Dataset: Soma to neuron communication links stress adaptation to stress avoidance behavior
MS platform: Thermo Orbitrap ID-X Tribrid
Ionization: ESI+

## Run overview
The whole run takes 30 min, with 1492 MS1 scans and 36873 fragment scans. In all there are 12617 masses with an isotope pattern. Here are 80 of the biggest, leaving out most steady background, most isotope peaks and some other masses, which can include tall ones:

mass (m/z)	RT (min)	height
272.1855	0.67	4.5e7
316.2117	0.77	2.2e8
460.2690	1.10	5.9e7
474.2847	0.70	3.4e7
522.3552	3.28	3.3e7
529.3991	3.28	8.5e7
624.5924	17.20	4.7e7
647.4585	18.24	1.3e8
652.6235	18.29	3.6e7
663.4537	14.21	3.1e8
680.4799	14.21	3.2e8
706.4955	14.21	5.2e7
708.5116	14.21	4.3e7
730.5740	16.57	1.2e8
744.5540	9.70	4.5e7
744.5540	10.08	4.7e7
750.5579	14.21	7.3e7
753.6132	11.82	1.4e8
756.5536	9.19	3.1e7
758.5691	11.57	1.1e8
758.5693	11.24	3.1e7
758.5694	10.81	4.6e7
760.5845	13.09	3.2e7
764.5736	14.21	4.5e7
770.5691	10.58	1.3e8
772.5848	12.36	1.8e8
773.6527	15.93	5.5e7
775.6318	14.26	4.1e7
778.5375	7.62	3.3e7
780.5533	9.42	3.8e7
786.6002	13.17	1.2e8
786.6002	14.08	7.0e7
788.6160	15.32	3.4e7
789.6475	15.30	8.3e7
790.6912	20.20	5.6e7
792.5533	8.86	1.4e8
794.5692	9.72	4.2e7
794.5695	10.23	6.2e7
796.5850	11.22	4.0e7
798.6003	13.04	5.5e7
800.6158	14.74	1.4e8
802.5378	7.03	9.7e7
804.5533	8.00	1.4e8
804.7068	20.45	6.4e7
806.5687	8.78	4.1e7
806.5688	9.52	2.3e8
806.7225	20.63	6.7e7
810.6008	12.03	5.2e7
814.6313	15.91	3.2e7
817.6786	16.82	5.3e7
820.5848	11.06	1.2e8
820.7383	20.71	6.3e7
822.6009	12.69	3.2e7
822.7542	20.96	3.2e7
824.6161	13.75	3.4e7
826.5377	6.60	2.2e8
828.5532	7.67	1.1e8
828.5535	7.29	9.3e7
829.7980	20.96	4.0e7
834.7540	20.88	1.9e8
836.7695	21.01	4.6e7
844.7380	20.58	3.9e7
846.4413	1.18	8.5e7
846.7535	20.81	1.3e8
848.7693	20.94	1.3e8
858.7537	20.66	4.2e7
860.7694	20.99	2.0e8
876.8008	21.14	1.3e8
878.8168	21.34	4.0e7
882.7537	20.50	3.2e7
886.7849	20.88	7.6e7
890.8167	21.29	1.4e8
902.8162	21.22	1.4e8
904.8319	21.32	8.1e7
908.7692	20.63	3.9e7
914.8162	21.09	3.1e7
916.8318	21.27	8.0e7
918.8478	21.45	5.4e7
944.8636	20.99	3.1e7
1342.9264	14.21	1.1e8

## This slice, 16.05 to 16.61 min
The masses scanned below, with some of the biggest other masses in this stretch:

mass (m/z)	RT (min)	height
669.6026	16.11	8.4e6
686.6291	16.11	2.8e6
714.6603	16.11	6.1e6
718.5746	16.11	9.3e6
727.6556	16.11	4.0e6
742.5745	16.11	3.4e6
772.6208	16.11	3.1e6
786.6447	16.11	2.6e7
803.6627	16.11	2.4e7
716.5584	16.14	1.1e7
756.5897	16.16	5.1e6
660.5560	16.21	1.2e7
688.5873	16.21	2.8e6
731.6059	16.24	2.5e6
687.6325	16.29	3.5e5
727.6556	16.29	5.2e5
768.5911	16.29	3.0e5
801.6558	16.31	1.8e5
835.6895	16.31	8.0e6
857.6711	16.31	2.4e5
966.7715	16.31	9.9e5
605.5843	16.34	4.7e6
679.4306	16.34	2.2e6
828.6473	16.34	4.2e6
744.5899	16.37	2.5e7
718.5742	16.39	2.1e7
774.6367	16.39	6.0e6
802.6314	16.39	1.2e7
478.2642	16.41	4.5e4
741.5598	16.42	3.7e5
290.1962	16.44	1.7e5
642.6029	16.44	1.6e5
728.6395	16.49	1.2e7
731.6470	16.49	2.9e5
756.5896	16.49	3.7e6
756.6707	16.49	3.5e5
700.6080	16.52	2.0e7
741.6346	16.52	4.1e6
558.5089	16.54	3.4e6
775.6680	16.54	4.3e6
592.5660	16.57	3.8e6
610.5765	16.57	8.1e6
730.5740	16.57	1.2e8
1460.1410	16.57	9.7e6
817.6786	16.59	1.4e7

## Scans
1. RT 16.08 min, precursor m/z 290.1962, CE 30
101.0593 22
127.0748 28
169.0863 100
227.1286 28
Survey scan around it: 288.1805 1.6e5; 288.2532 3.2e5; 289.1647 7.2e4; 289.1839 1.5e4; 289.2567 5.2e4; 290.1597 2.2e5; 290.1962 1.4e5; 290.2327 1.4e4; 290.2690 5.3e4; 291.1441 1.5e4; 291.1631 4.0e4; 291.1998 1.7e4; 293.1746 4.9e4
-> Ion C14H28NO5+, likely [M+NH4]+ of C14H24O5; structure open. The spectrum may be mixed.

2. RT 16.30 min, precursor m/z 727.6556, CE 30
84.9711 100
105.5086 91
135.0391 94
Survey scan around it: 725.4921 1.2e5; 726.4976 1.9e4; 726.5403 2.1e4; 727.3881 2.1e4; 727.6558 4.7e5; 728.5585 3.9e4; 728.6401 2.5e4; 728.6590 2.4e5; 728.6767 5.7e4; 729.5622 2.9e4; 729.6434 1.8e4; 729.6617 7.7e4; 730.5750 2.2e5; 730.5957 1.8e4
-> Ion formula probably C43H87N2O6+. Another ion of the same compound would help confirm this. Some main peaks are unassigned, so the spectrum may be mixed.

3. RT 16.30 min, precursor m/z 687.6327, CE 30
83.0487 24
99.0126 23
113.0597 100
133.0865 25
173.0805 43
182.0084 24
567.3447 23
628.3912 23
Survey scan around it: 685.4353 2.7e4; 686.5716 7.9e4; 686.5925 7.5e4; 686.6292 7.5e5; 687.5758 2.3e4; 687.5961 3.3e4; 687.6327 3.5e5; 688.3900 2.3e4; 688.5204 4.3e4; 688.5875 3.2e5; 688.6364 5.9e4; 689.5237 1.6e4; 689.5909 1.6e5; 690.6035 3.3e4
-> Ion formula probably C41H84NO6+. What was isolated is the M+1 isotope of that ion.

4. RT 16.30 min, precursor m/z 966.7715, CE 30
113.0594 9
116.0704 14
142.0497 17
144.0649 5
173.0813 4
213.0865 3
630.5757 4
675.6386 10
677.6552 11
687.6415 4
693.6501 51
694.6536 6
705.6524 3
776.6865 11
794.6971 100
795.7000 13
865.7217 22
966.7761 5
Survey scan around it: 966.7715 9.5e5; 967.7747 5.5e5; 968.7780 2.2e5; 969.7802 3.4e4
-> Fragments with one fitting formula: 144.0649 C6H10NO3+, 142.0497 C6H8NO3+, 116.0704 C5H10NO2+, 113.0594 C6H9O2+. No confident formula. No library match.

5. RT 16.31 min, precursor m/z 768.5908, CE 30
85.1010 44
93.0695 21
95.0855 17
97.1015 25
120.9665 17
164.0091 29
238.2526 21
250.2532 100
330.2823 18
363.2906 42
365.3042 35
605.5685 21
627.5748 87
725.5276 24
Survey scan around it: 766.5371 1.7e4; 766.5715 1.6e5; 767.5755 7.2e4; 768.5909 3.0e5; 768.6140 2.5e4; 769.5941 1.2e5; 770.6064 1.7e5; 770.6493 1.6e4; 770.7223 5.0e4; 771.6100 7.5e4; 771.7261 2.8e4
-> Ion formula probably C44H83NO7P+.
Peaks: m/z 85.1010 C6H13+ | m/z 93.0695 C7H9+ | m/z 95.0855 C7H11+ | m/z 97.1015 C7H13+ | m/z 238.2526 C16H32N+ | m/z 250.2532 C17H32N+ | m/z 363.2906 C26H37N+• | m/z 365.3042 C23H41O3+

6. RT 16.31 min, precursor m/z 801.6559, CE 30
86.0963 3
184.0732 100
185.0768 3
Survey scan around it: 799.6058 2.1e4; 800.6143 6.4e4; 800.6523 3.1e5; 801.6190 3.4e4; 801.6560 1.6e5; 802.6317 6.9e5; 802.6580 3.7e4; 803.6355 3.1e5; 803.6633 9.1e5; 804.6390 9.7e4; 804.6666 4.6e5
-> Likely the lipid PC O-38:2 (C46H90NO7P, [M+H]+). What was isolated is the M+1 isotope of that ion.

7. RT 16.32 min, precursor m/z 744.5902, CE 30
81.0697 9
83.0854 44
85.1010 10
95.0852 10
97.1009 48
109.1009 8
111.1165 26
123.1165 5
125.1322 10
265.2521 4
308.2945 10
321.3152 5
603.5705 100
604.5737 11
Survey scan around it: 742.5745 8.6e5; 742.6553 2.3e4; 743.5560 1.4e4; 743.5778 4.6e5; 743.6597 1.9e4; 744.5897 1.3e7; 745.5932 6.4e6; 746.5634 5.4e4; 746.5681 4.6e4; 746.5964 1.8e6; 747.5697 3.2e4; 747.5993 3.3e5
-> Ion formula probably C42H83NO7P+.
Peaks: m/z 81.0697 C6H9+ | m/z 83.0854 C6H11+ | m/z 85.1010 C6H13+ | m/z 95.0852 C7H11+ | m/z 97.1009 C7H13+ | m/z 109.1009 C8H13+ | m/z 111.1165 C8H15+ | m/z 123.1165 C9H15+ | m/z 125.1322 C9H17+ | m/z 308.2945 C20H38NO+ | m/z 321.3152 C22H41O+ | m/z 603.5705 C40H75O3+

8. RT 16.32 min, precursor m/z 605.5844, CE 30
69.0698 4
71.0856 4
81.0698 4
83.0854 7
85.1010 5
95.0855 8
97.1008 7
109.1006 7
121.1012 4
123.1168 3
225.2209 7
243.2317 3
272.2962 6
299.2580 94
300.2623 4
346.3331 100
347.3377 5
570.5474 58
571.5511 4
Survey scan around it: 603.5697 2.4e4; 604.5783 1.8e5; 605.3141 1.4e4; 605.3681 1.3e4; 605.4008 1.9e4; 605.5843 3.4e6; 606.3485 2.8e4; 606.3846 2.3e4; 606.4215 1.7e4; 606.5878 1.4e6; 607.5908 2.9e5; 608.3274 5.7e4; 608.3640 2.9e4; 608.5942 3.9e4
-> Neutral losses: H2O + NH3 to 570.5474. Fragments with one fitting formula: 109.1006 C8H13+, 97.1008 C7H13+, 95.0855 C7H11+, 85.1010 C6H13+, 83.0854 C6H11+. No confident formula. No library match.

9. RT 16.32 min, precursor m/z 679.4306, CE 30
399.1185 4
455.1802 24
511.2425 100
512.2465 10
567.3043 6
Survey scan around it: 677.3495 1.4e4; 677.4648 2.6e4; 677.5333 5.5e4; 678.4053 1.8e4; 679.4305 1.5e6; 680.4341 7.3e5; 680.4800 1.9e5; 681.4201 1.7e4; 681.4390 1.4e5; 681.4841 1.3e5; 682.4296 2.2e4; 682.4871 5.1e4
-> Tentative formulas, best first: C40H59N2O7+ 0.10. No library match.

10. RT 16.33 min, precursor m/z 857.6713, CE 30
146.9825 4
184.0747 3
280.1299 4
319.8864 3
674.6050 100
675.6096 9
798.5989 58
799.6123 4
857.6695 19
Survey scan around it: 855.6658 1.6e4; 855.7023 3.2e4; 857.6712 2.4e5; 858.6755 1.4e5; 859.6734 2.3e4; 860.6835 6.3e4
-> Ion C46H95N2NaO8P+, likely [M+Na]+ of C46H95N2O8P; structure open.
Peaks: m/z 798.5989 C43H86NNaO8P+ | m/z 857.6695 C46H95N2NaO8P+ (precursor)

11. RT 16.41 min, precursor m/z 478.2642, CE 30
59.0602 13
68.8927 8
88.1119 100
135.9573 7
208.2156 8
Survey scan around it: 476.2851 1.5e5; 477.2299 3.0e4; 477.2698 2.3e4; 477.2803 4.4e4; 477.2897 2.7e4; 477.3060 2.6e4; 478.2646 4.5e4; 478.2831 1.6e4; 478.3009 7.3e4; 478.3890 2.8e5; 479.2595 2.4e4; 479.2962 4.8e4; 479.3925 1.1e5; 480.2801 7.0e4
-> Fragments with one fitting formula: 88.1119 C5H14N+, 59.0602 C2H7N2+. No confident formula. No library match. The spectrum may be mixed.

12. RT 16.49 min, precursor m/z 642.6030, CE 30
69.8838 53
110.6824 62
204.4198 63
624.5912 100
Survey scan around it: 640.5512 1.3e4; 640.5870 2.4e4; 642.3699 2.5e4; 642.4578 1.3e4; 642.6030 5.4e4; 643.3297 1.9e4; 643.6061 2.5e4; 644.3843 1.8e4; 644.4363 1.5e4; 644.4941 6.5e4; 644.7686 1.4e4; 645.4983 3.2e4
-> Ion formula probably C39H80NO5+. This scan alone may not settle the call. Some main peaks are unassigned, so the spectrum may be mixed. The spectrum may be mixed.

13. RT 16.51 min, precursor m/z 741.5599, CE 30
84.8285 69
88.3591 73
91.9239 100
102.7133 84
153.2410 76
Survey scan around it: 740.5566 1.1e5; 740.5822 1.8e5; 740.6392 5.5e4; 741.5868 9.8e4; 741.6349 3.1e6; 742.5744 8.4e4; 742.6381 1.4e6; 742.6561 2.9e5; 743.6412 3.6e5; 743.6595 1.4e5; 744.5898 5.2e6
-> Ion formula probably C40H80NNaO7P+. What was isolated is the M+1 isotope of that ion. The spectrum may be mixed.

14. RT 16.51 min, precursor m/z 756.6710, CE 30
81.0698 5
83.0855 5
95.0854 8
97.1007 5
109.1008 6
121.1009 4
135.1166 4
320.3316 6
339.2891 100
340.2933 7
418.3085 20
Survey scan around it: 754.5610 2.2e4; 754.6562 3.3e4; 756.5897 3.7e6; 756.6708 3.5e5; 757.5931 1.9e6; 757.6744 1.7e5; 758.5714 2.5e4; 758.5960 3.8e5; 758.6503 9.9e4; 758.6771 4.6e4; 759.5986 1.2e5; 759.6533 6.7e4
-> Tentative formulas, best first: C45H90NO7+ 0.86. Under C45H90NO7+: fragment formulas: 339.2891 C21H39O3+, 320.3316 C22H42N+, 121.1009 C9H13+, 109.1008 C8H13+, 97.1007 C7H13+, 95.0854 C7H11+, 83.0855 C6H11+, 81.0698 C6H9+. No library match. The spectrum may be mixed.

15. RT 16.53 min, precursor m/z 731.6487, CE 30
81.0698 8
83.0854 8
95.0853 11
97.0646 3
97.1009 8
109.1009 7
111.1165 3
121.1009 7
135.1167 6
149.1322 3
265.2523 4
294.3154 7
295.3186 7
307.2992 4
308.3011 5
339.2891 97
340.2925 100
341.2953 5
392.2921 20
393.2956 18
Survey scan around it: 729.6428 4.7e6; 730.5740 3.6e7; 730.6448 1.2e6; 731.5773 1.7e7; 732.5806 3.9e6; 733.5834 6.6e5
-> Fragments with one fitting formula: 135.1167 C10H15+, 121.1009 C9H13+, 109.1009 C8H13+, 97.1009 C7H13+, 95.0853 C7H11+, 83.0854 C6H11+, 81.0698 C6H9+. No confident formula. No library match. The spectrum may be mixed.

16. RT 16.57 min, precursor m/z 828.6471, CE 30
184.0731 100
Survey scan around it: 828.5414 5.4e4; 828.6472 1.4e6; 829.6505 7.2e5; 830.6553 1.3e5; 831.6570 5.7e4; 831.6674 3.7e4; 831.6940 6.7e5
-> Ion formula probably C47H91NO8P+.
Peaks: m/z 184.0731 C5H15NO4P+

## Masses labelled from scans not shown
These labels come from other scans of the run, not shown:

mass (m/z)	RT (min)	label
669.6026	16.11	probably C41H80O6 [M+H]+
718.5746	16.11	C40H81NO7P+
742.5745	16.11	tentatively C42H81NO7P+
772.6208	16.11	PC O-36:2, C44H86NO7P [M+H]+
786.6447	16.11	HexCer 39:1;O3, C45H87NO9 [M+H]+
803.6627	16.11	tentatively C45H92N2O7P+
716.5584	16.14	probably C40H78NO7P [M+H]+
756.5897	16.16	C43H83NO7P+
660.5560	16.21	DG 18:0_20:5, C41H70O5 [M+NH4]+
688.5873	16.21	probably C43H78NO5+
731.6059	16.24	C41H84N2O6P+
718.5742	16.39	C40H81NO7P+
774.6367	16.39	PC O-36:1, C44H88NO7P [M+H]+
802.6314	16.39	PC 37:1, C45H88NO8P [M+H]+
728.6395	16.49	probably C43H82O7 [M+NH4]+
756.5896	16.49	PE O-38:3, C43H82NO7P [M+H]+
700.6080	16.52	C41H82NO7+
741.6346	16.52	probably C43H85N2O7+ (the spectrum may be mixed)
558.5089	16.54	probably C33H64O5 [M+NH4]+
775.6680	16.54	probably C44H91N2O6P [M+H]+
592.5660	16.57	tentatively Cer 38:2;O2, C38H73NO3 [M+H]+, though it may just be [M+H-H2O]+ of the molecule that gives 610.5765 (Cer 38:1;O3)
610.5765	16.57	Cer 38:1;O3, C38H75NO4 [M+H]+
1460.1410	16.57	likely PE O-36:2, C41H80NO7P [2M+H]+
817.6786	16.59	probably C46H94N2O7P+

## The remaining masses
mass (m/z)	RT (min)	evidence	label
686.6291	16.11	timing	probably [M+NH4]+ of the molecule that gives 669.6026 (C41H80O6)
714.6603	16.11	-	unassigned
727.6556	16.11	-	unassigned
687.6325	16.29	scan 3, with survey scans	probably an isotope peak of 686.6291
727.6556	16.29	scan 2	tentatively C43H87N2O6+ (the spectrum may be mixed)
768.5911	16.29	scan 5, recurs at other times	tentatively C44H83NO7P+ (perhaps background, or a peak's tail)
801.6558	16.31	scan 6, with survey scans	probably an isotope peak of 800.6525
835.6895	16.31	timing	probably [M+H]+ of the molecule that gives 857.6711 (C46H95N2O8P)
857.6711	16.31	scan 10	probably C46H95N2O8P [M+Na]+
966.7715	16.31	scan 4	unassigned
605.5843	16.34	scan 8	unassigned
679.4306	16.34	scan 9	unassigned
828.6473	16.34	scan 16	tentatively C47H91NO8P+
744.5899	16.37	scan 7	tentatively C42H83NO7P+
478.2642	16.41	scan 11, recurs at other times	unassigned (perhaps background, or a peak's tail)
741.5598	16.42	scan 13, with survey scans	probably an isotope peak of 740.5564
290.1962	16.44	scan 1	probably C14H24O5 [M+NH4]+ (the spectrum may be mixed)
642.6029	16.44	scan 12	tentatively C39H80NO5+ (the spectrum may be mixed)
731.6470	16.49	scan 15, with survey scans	probably an isotope peak of 728.6395
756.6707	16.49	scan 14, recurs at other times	unassigned (perhaps background, or a peak's tail)
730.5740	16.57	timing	probably [M+H]+ of the molecule that gives 1460.1410 (likely PE O-36:2)

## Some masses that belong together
- At 16.11 min, 2 masses probably come from one molecule, C41H80O6: 669.6026 [M+H]+ and 686.6291 [M+NH4]+.
- At 16.31 min, 2 masses probably come from one molecule, C46H95N2O8P: 857.6711 [M+Na]+ and 835.6895 [M+H]+.
- At 16.57 min, 2 masses probably come from one molecule, likely PE O-36:2 (C41H80NO7P): 1460.1410 [2M+H]+ and 730.5740 [M+H]+.